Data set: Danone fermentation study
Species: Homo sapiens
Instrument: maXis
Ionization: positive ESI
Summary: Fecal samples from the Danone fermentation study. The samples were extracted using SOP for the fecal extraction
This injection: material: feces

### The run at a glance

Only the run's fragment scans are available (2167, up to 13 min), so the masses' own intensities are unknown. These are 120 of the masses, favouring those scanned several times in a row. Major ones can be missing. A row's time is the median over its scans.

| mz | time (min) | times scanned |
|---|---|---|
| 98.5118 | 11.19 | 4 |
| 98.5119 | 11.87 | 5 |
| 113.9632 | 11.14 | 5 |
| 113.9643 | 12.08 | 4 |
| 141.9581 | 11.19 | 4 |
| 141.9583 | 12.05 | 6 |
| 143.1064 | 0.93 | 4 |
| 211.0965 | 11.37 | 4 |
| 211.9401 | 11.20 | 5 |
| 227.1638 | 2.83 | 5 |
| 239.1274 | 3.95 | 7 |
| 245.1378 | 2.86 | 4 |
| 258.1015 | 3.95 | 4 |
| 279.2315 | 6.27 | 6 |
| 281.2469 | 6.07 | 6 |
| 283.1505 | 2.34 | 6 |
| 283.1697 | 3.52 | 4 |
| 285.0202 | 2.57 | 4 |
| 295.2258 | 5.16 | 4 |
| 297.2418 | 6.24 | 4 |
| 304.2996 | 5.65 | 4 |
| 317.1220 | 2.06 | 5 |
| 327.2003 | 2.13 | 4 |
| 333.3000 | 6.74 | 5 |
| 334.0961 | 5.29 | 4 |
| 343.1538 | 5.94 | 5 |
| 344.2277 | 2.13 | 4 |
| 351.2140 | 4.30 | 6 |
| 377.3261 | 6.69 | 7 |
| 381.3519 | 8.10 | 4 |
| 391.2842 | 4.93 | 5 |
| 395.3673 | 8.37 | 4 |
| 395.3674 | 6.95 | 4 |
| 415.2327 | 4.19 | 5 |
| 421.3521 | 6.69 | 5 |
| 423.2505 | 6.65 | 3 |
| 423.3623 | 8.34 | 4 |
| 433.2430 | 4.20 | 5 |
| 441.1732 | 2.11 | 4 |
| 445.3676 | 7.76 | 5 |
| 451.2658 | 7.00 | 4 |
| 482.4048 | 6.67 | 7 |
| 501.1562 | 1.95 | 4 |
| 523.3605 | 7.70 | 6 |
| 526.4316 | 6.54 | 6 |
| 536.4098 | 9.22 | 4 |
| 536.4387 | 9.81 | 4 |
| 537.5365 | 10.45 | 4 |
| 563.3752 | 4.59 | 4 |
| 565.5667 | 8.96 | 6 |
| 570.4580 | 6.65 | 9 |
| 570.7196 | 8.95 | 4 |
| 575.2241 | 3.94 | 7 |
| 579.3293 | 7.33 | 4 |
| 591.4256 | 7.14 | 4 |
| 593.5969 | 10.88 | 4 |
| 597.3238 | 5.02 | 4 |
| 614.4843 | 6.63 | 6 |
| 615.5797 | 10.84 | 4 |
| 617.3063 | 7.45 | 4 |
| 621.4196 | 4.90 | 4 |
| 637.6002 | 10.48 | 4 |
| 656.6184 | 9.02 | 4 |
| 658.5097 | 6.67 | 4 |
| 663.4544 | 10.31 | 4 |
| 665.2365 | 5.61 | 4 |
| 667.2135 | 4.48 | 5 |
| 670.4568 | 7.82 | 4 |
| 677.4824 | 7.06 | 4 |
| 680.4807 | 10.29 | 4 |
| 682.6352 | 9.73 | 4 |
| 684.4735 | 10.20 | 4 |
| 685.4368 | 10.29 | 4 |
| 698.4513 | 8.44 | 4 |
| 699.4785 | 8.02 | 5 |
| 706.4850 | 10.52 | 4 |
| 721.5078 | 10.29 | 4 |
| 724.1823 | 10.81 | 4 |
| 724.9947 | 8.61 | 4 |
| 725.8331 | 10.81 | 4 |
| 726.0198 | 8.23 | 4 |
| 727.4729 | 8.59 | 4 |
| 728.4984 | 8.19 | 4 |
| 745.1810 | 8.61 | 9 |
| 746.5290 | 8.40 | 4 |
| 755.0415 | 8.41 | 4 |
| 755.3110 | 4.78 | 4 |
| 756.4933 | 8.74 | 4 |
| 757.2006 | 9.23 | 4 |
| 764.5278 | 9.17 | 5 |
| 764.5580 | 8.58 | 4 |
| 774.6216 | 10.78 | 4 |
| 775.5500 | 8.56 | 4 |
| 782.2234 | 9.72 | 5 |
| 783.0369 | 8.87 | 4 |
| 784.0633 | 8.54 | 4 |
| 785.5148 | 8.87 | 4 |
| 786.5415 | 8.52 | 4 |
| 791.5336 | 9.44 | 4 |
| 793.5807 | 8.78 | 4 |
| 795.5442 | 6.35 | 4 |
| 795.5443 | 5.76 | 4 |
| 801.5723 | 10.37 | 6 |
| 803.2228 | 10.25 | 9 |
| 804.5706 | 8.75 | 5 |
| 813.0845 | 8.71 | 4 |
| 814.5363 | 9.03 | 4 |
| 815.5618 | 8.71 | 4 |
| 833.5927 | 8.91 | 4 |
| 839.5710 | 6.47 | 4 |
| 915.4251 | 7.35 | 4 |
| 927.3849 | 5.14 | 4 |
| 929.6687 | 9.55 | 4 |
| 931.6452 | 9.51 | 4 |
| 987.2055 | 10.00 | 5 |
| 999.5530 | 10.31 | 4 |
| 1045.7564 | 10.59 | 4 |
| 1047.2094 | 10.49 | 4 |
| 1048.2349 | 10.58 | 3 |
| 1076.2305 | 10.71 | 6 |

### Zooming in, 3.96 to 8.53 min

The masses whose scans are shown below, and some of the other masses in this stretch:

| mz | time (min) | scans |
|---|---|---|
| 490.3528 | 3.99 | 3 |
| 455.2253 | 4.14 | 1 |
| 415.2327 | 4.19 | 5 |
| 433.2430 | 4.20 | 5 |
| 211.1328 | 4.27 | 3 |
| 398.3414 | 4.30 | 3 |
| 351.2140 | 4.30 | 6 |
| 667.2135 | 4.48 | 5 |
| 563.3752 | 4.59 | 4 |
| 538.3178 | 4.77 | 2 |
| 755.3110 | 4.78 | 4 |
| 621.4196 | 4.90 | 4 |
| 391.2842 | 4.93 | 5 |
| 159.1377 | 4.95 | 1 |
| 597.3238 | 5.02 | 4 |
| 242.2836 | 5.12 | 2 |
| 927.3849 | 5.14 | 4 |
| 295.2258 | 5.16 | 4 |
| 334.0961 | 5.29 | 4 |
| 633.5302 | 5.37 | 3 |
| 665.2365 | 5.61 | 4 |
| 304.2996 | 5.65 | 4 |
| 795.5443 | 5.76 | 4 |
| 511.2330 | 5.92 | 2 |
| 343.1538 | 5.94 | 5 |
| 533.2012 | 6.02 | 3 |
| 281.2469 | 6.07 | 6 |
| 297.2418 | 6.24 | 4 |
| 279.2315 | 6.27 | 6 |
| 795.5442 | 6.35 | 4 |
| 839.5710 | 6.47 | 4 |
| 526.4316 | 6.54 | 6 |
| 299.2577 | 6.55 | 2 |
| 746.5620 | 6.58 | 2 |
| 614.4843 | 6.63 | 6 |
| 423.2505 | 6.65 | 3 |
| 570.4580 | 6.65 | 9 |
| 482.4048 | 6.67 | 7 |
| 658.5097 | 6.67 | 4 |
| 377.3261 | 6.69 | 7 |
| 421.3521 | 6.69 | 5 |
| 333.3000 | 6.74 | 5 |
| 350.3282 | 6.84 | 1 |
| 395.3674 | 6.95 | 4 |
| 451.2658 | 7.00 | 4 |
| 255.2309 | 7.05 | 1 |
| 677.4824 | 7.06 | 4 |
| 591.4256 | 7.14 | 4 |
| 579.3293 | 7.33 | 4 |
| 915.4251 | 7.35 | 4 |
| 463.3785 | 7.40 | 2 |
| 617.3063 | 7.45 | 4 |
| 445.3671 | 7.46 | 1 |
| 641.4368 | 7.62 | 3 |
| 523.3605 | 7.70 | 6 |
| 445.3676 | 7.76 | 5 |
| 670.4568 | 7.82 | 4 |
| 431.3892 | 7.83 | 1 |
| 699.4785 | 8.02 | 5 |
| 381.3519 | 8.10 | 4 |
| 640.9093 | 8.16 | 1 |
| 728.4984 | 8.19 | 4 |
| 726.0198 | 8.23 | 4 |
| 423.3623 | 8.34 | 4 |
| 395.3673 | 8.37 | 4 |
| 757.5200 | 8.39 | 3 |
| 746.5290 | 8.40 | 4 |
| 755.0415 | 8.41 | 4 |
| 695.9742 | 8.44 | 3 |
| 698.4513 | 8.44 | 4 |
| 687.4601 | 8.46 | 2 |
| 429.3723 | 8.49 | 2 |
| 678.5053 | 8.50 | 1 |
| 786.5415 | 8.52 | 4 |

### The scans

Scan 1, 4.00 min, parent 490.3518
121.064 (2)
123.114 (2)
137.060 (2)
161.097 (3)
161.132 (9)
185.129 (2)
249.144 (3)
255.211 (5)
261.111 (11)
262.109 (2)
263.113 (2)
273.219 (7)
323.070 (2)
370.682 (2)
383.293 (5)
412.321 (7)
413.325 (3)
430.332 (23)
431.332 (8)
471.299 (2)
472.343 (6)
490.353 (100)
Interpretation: Ion formula C29H48NO5+; adduct and structure open.
Annotated peaks: 121.064 C8H9O+ | 137.060 C8H9O2+ | 161.097 C11H13O+ | 161.132 C12H17+ | 255.211 C19H27+ | 261.111 C15H17O4+ | 383.293 C26H39O2+ | 412.321 C27H42NO2+ (C2H6O3 lost) | 430.332 C27H44NO3+ (C2H4O2 lost) | 472.343 C29H46NO4+ (H2O lost) | 490.353 precursor

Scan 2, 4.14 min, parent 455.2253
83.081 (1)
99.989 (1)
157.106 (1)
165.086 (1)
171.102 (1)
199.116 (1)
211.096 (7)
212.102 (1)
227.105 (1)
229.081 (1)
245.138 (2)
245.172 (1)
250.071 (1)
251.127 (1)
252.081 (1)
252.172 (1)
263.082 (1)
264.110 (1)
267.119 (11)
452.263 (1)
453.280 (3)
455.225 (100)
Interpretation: Ion formula probably C21H36NaO9+.
Annotated peaks: 171.102 C9H15O3+ | 211.096 C11H15O4+ | 245.138 C12H21O5+ | 251.127 C14H19O4+ | 252.172 C15H24O3+• | 267.119 C12H20NaO5+ | 455.225 precursor

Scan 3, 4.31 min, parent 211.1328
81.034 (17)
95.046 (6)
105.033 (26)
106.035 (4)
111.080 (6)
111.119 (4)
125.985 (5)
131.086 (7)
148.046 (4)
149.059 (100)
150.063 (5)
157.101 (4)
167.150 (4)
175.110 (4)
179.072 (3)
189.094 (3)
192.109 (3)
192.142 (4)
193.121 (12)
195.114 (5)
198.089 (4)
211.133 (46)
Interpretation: Ion formula C12H19O3+; adduct and structure open.
Ranked candidates: CC(C)CCOC(=O)CCc1ccco1 as [M+H]+ 6% | CC(C)(O)C=CC1=CC(O)C(C)(O)CC1O as [M+H-H2O]+ 4% | 4,7-dihydroxytrinoreremophil-9-en-8-one, CC1(O)CCCC2=CC(=O)C(O)CC21C as [M+H]+ 4% | other 86%
Annotated peaks: 105.033 C7H5O+ | 111.080 C7H11O+ | 131.086 C10H11+ | 149.059 C9H9O2+ | 157.101 C12H13+ (3 H2O lost) | 211.133 precursor

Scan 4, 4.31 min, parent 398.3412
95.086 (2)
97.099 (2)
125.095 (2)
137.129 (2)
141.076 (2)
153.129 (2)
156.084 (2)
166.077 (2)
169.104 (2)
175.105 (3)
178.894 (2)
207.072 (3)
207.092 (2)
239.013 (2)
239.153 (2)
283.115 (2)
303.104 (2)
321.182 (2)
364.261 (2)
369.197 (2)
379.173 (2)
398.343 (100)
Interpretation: Ion formula probably C27H44NO+. Another ion of the same compound would help confirm this.

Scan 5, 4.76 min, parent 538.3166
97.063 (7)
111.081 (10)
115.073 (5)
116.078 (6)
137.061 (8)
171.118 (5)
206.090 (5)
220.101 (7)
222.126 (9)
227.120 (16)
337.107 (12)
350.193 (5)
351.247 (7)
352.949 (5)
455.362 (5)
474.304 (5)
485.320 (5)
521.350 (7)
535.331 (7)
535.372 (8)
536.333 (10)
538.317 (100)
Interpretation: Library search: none. No confident formula. Low-mass fragments fit 111.081 C7H11O+.

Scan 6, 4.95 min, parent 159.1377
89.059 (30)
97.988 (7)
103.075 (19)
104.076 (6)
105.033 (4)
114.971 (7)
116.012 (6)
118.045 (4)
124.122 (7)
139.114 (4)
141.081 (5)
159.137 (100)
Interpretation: [M+H]+ of C9H18O2; best candidate, uncertain: Perlargonic acid, CCCCCCCCC(=O)O.

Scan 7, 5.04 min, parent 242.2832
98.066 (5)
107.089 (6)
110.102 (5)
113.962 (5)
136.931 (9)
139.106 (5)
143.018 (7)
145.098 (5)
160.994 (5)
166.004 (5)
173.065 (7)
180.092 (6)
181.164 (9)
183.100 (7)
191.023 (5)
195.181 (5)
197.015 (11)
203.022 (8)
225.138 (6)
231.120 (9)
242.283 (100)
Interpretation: Ion formula probably C16H36N+. A better scan would help confirm this.

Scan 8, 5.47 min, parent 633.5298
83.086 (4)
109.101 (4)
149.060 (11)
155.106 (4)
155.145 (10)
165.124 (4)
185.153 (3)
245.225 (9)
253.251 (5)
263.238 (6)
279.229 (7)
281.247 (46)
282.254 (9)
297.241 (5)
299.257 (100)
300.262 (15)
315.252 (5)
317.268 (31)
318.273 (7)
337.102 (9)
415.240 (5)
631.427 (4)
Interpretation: Ion formula C36H73O8+; adduct and structure open. Class: Fatty Acyls.
Annotated peaks: 109.101 C8H13+ | 149.060 C9H9O2+ | 155.106 C9H15O2+ | 245.225 C18H29+ | 263.238 C18H31O+ | 281.247 C18H33O2+ | 297.241 C18H33O3+ | 299.257 C18H35O3+ | 315.252 C18H35O4+ | 317.268 C18H37O4+

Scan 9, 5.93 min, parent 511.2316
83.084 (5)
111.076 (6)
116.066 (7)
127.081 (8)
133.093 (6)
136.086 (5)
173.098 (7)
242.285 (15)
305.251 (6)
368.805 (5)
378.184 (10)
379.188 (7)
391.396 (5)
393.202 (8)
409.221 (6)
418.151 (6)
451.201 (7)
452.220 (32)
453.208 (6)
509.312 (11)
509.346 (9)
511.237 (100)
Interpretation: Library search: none. No confident formula. Neutral losses: C5H8O4 to 379.188.

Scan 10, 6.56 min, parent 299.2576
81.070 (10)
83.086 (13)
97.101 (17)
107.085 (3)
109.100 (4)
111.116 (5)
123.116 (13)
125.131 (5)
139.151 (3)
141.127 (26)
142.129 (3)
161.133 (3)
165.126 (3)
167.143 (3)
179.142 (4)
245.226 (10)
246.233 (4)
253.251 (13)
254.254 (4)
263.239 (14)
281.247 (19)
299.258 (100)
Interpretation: Ion formula C18H35O3+; adduct and structure open.
Annotated peaks: 81.070 C6H9+ | 83.086 C6H11+ | 97.101 C7H13+ | 107.085 C8H11+ | 111.116 C8H15+ | 123.116 C9H15+ | 141.127 C9H17O+ | 161.133 C12H17+ | 167.143 C11H19O+ | 245.226 C18H29+ (3 H2O lost) | 246.233 C18H30+• | 253.251 C17H33O+ (CH2O2 lost) | 281.247 C18H33O2+ (H2O lost) | 299.258 precursor

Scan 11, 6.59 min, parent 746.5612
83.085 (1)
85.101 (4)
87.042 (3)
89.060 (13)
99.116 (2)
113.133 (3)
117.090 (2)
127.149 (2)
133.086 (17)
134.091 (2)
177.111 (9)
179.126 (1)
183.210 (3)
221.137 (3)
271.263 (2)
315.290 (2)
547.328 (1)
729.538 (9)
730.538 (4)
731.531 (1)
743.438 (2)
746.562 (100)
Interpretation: Likely formula C37H76O13 ([M+NH4]+, ion C37H80NO13+). Class: Organooxygen compounds.
Ranked candidates for C37H76O13 [M+NH4]+: CCCCCCCCCCCCCOCCOCCOCCOCCOCCOCCOCCOCCOCCOCCOCCOCCO 34% | CC(C)CCCCCCCCCCOCCOCCOCCOCCOCCOCCOCCOCCOCCOCCOCCOCCO 6% | other 60%
Annotated peaks: 83.085 C6H11+ | 85.101 C6H13+ | 89.060 C4H9O2+ | 99.116 C7H15+ | 117.090 C6H13O2+ | 127.149 C9H19+ | 133.086 C6H13O3+ | 177.111 C8H17O4+ | 183.210 C13H27+ | 221.137 C10H21O5+ | 271.263 C17H35O2+ | 315.290 C19H39O3+ | 729.538 C37H77O13+ (NH3 lost) | 746.562 precursor

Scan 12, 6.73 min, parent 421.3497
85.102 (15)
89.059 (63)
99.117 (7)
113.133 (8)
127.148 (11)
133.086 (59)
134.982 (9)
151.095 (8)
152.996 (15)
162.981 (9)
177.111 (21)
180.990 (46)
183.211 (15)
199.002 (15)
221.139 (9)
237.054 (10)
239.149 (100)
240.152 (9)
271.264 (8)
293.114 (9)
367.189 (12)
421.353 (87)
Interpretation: Ion formula C23H49O6+; adduct and structure open. Class: Organooxygen compounds. Possibly formed in the source.
Annotated peaks: 85.102 C6H13+ | 99.117 C7H15+ | 113.133 C8H17+ | 127.148 C9H19+ | 183.211 C13H27+ | 239.149 C10H23O6+ | 421.353 precursor

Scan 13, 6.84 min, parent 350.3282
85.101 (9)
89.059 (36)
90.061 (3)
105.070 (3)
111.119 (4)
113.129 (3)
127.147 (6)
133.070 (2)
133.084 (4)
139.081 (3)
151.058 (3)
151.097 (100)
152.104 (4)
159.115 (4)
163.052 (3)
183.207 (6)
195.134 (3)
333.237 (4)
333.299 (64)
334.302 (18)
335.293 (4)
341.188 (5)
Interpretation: Likely formula C19H40O4 ([M+NH4]+, ion C19H44NO4+).
Ranked candidates for C19H40O4 [M+NH4]+: 2-[2-(2-tridecoxyethoxy)ethoxy]ethanol, CCCCCCCCCCCCCOCCOCCOCCO 50% | other 50%
Annotated peaks: 85.101 C6H13+ | 127.147 C9H19+ | 151.097 C6H15O4+ | 333.299 C19H41O4+ (NH3 lost)

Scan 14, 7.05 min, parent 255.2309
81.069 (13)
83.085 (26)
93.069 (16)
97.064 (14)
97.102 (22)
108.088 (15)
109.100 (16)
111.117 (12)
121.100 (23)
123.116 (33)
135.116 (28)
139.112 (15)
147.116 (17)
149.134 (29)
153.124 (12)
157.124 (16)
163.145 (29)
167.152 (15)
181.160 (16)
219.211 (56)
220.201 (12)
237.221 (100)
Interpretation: Ion formula C16H31O2+; adduct and structure open.
Annotated peaks: 83.085 C6H11+ | 97.064 C6H9O+ | 109.100 C8H13+ | 111.117 C8H15+ | 123.116 C9H15+ | 135.116 C10H15+ | 139.112 C9H15O+ | 219.211 C16H27+ (2 H2O lost) | 237.221 C16H29O+ (H2O lost)

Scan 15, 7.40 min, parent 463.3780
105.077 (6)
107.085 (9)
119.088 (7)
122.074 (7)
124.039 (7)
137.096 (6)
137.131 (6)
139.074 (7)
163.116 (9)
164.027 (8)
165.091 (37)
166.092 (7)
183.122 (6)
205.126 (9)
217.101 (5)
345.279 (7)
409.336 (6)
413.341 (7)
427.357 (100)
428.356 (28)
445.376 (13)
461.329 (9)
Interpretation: Ion formula C29H51O4+; adduct and structure open.
Annotated peaks: 107.085 C8H11+ | 137.096 C9H13O+ | 165.091 C10H13O2+ | 345.279 C23H37O2+ | 413.341 C28H45O2+ | 427.357 C29H47O2+ (2 H2O lost)

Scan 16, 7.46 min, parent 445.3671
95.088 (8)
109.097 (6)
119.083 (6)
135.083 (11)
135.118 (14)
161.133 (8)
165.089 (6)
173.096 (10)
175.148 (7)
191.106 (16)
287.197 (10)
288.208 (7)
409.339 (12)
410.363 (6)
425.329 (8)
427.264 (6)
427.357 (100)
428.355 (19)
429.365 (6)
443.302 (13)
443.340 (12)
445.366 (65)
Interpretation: Ion formula C29H49O3+; adduct and structure open.
Annotated peaks: 173.096 C12H13O+ | 175.148 C13H19+ | 191.106 C12H15O2+ | 427.357 C29H47O2+ (H2O lost) | 445.366 precursor

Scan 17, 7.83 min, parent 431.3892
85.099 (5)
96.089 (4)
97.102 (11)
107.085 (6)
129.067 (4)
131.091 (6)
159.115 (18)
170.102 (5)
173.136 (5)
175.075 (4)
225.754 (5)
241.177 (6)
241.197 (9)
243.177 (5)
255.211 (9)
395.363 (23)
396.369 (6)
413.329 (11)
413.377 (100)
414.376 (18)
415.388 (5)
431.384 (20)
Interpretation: Ion formula C29H51O2+; adduct and structure open.
Annotated peaks: 97.102 C7H13+ | 107.085 C8H11+ | 413.377 C29H49O+ (H2O lost) | 431.384 precursor

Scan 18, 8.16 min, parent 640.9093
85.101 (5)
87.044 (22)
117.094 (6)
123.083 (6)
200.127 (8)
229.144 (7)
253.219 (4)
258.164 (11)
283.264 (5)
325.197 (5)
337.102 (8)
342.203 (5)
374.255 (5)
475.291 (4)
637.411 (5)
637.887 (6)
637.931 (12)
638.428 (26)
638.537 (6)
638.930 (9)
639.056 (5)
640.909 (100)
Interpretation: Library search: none. No confident formula. Low-mass fragments fit 87.044 C4H7O2+, 85.101 C6H13+.

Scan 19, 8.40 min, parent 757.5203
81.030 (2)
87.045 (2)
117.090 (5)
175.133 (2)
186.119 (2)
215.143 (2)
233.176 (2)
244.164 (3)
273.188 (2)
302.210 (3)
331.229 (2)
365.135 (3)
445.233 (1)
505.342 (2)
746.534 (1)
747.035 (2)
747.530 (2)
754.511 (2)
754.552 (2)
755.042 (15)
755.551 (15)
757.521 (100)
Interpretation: Ion formula probably C41H75NO9P+. What was isolated is the M+1 isotope of that ion.

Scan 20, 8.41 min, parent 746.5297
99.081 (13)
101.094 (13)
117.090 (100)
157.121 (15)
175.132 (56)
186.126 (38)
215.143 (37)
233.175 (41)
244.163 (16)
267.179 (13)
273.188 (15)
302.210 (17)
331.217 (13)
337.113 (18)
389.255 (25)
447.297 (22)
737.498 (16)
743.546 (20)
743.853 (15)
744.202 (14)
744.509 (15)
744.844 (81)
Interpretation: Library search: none. No confident formula. Low-mass fragments fit 99.081 C6H11O+.

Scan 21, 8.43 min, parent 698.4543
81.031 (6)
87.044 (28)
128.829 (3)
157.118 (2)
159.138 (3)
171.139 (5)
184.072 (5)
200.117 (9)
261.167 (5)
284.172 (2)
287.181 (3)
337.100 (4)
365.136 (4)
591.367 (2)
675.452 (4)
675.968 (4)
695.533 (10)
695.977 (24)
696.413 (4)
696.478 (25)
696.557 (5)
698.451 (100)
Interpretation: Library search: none. No confident formula. Low-mass fragments fit 159.138 C9H19O2+, 87.044 C4H7O2+.

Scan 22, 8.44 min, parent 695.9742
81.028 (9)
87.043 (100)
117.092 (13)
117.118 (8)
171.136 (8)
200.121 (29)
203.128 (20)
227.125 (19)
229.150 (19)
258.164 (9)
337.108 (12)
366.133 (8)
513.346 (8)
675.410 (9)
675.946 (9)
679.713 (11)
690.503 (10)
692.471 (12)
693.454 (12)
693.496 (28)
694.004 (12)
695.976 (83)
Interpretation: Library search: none. No confident formula. Low-mass fragments fit 117.092 C6H13O2+, 87.043 C4H7O2+.

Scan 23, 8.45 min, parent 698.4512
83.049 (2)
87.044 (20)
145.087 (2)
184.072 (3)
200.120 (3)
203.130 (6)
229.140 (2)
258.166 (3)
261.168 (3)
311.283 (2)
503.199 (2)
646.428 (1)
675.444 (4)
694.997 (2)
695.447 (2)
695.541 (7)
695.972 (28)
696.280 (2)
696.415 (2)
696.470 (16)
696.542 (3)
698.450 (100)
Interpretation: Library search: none. No confident formula. Low-mass fragments fit 87.044 C4H7O2+, 83.049 C5H7O+.

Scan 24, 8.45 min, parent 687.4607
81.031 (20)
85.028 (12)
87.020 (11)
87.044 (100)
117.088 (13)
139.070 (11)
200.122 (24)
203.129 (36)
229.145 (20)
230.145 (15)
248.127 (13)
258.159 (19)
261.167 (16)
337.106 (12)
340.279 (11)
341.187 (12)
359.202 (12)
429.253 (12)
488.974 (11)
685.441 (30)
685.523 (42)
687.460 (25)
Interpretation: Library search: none. No confident formula. Low-mass fragments fit 87.044 C4H7O2+, 85.028 C4H5O2+.

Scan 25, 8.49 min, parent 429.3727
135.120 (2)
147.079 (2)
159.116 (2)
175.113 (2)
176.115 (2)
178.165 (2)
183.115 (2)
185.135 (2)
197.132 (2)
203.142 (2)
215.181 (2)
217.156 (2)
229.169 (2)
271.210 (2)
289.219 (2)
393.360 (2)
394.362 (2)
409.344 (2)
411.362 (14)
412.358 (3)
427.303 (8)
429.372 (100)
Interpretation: Ion formula C29H49O2+; adduct and structure open.

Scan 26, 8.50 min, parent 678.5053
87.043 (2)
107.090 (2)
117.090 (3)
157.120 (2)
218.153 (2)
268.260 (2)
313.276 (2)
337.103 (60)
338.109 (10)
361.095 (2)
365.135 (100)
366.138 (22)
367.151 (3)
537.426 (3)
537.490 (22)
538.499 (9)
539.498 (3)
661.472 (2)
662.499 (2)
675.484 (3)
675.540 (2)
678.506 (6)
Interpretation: Ion formula C36H73NO8P+; adduct and structure open.
Annotated peaks: 337.103 C13H22O8P+ | 365.135 C15H26O8P+ | 678.506 precursor

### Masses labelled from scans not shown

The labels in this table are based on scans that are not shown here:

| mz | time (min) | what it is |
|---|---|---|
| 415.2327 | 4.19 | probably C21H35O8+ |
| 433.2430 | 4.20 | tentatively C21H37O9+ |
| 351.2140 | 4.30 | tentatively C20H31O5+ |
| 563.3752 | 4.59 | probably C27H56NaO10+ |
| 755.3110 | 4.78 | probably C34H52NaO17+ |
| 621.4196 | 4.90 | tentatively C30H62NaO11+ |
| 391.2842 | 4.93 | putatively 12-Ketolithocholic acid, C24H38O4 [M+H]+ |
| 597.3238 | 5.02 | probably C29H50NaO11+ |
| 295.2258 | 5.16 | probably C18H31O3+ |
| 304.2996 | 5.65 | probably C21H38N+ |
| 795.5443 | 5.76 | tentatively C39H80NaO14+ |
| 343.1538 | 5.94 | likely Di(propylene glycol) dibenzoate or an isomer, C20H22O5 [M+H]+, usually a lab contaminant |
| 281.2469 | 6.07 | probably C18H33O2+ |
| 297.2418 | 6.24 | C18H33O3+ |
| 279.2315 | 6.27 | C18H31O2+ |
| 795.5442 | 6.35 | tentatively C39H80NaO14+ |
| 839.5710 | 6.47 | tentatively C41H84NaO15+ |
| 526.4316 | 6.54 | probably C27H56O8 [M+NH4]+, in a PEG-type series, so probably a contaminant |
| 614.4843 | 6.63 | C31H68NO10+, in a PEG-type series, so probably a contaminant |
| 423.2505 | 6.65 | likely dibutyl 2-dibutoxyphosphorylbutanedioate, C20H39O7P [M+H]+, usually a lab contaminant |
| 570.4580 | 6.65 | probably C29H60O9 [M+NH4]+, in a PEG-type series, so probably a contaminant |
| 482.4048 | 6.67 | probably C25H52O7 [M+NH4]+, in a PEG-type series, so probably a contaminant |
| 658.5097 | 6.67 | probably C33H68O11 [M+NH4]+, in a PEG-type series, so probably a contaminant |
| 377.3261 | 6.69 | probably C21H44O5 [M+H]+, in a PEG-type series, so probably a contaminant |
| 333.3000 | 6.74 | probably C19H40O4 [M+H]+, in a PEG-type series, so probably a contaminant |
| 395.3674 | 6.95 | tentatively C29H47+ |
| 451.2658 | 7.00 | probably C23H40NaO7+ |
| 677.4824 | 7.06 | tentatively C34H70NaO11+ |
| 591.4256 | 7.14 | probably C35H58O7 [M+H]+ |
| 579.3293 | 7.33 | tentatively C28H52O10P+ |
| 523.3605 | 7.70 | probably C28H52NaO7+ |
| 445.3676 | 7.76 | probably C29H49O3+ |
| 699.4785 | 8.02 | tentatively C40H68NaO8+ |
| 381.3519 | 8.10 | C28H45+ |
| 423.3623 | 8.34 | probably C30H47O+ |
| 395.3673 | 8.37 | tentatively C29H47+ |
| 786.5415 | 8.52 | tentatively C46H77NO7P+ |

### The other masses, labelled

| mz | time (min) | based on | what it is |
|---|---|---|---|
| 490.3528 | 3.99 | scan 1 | C29H48NO5+ |
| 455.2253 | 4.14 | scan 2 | tentatively C21H36NaO9+ |
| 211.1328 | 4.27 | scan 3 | C12H19O3+ |
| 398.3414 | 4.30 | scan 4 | tentatively C27H44NO+ |
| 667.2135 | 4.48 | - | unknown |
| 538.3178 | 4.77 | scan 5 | unknown |
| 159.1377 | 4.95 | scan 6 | tentatively Perlargonic acid, C9H18O2 [M+H]+ |
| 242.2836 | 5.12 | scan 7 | tentatively C16H36N+ |
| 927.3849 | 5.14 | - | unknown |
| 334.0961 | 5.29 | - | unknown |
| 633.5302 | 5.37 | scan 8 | C36H73O8+ |
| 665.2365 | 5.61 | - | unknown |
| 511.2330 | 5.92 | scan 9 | unknown |
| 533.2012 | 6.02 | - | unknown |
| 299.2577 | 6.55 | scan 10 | C18H35O3+ |
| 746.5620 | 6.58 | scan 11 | probably C37H76O13 [M+NH4]+, in a PEG-type series, so probably a contaminant |
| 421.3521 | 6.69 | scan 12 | C23H49O6+, in a PEG-type series, so probably a contaminant |
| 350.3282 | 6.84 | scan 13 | probably C19H40O4 [M+NH4]+, in a PEG-type series, so probably a contaminant |
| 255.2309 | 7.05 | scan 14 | C16H31O2+ |
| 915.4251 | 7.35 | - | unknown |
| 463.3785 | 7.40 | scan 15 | C29H51O4+ |
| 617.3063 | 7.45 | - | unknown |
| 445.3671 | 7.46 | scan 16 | C29H49O3+ |
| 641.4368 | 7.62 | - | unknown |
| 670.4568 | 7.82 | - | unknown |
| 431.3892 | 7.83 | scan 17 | C29H51O2+ |
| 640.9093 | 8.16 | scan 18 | unknown |
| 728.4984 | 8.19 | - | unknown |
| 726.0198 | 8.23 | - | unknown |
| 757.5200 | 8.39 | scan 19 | perhaps an isotope peak of C41H75NO9P+ |
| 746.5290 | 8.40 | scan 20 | unknown |
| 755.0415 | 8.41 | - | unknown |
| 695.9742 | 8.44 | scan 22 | unknown |
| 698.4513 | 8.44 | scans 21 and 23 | unknown |
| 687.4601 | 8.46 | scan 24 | unknown |
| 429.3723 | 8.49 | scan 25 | probably C29H49O2+ |
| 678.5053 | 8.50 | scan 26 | C36H73NO8P+ |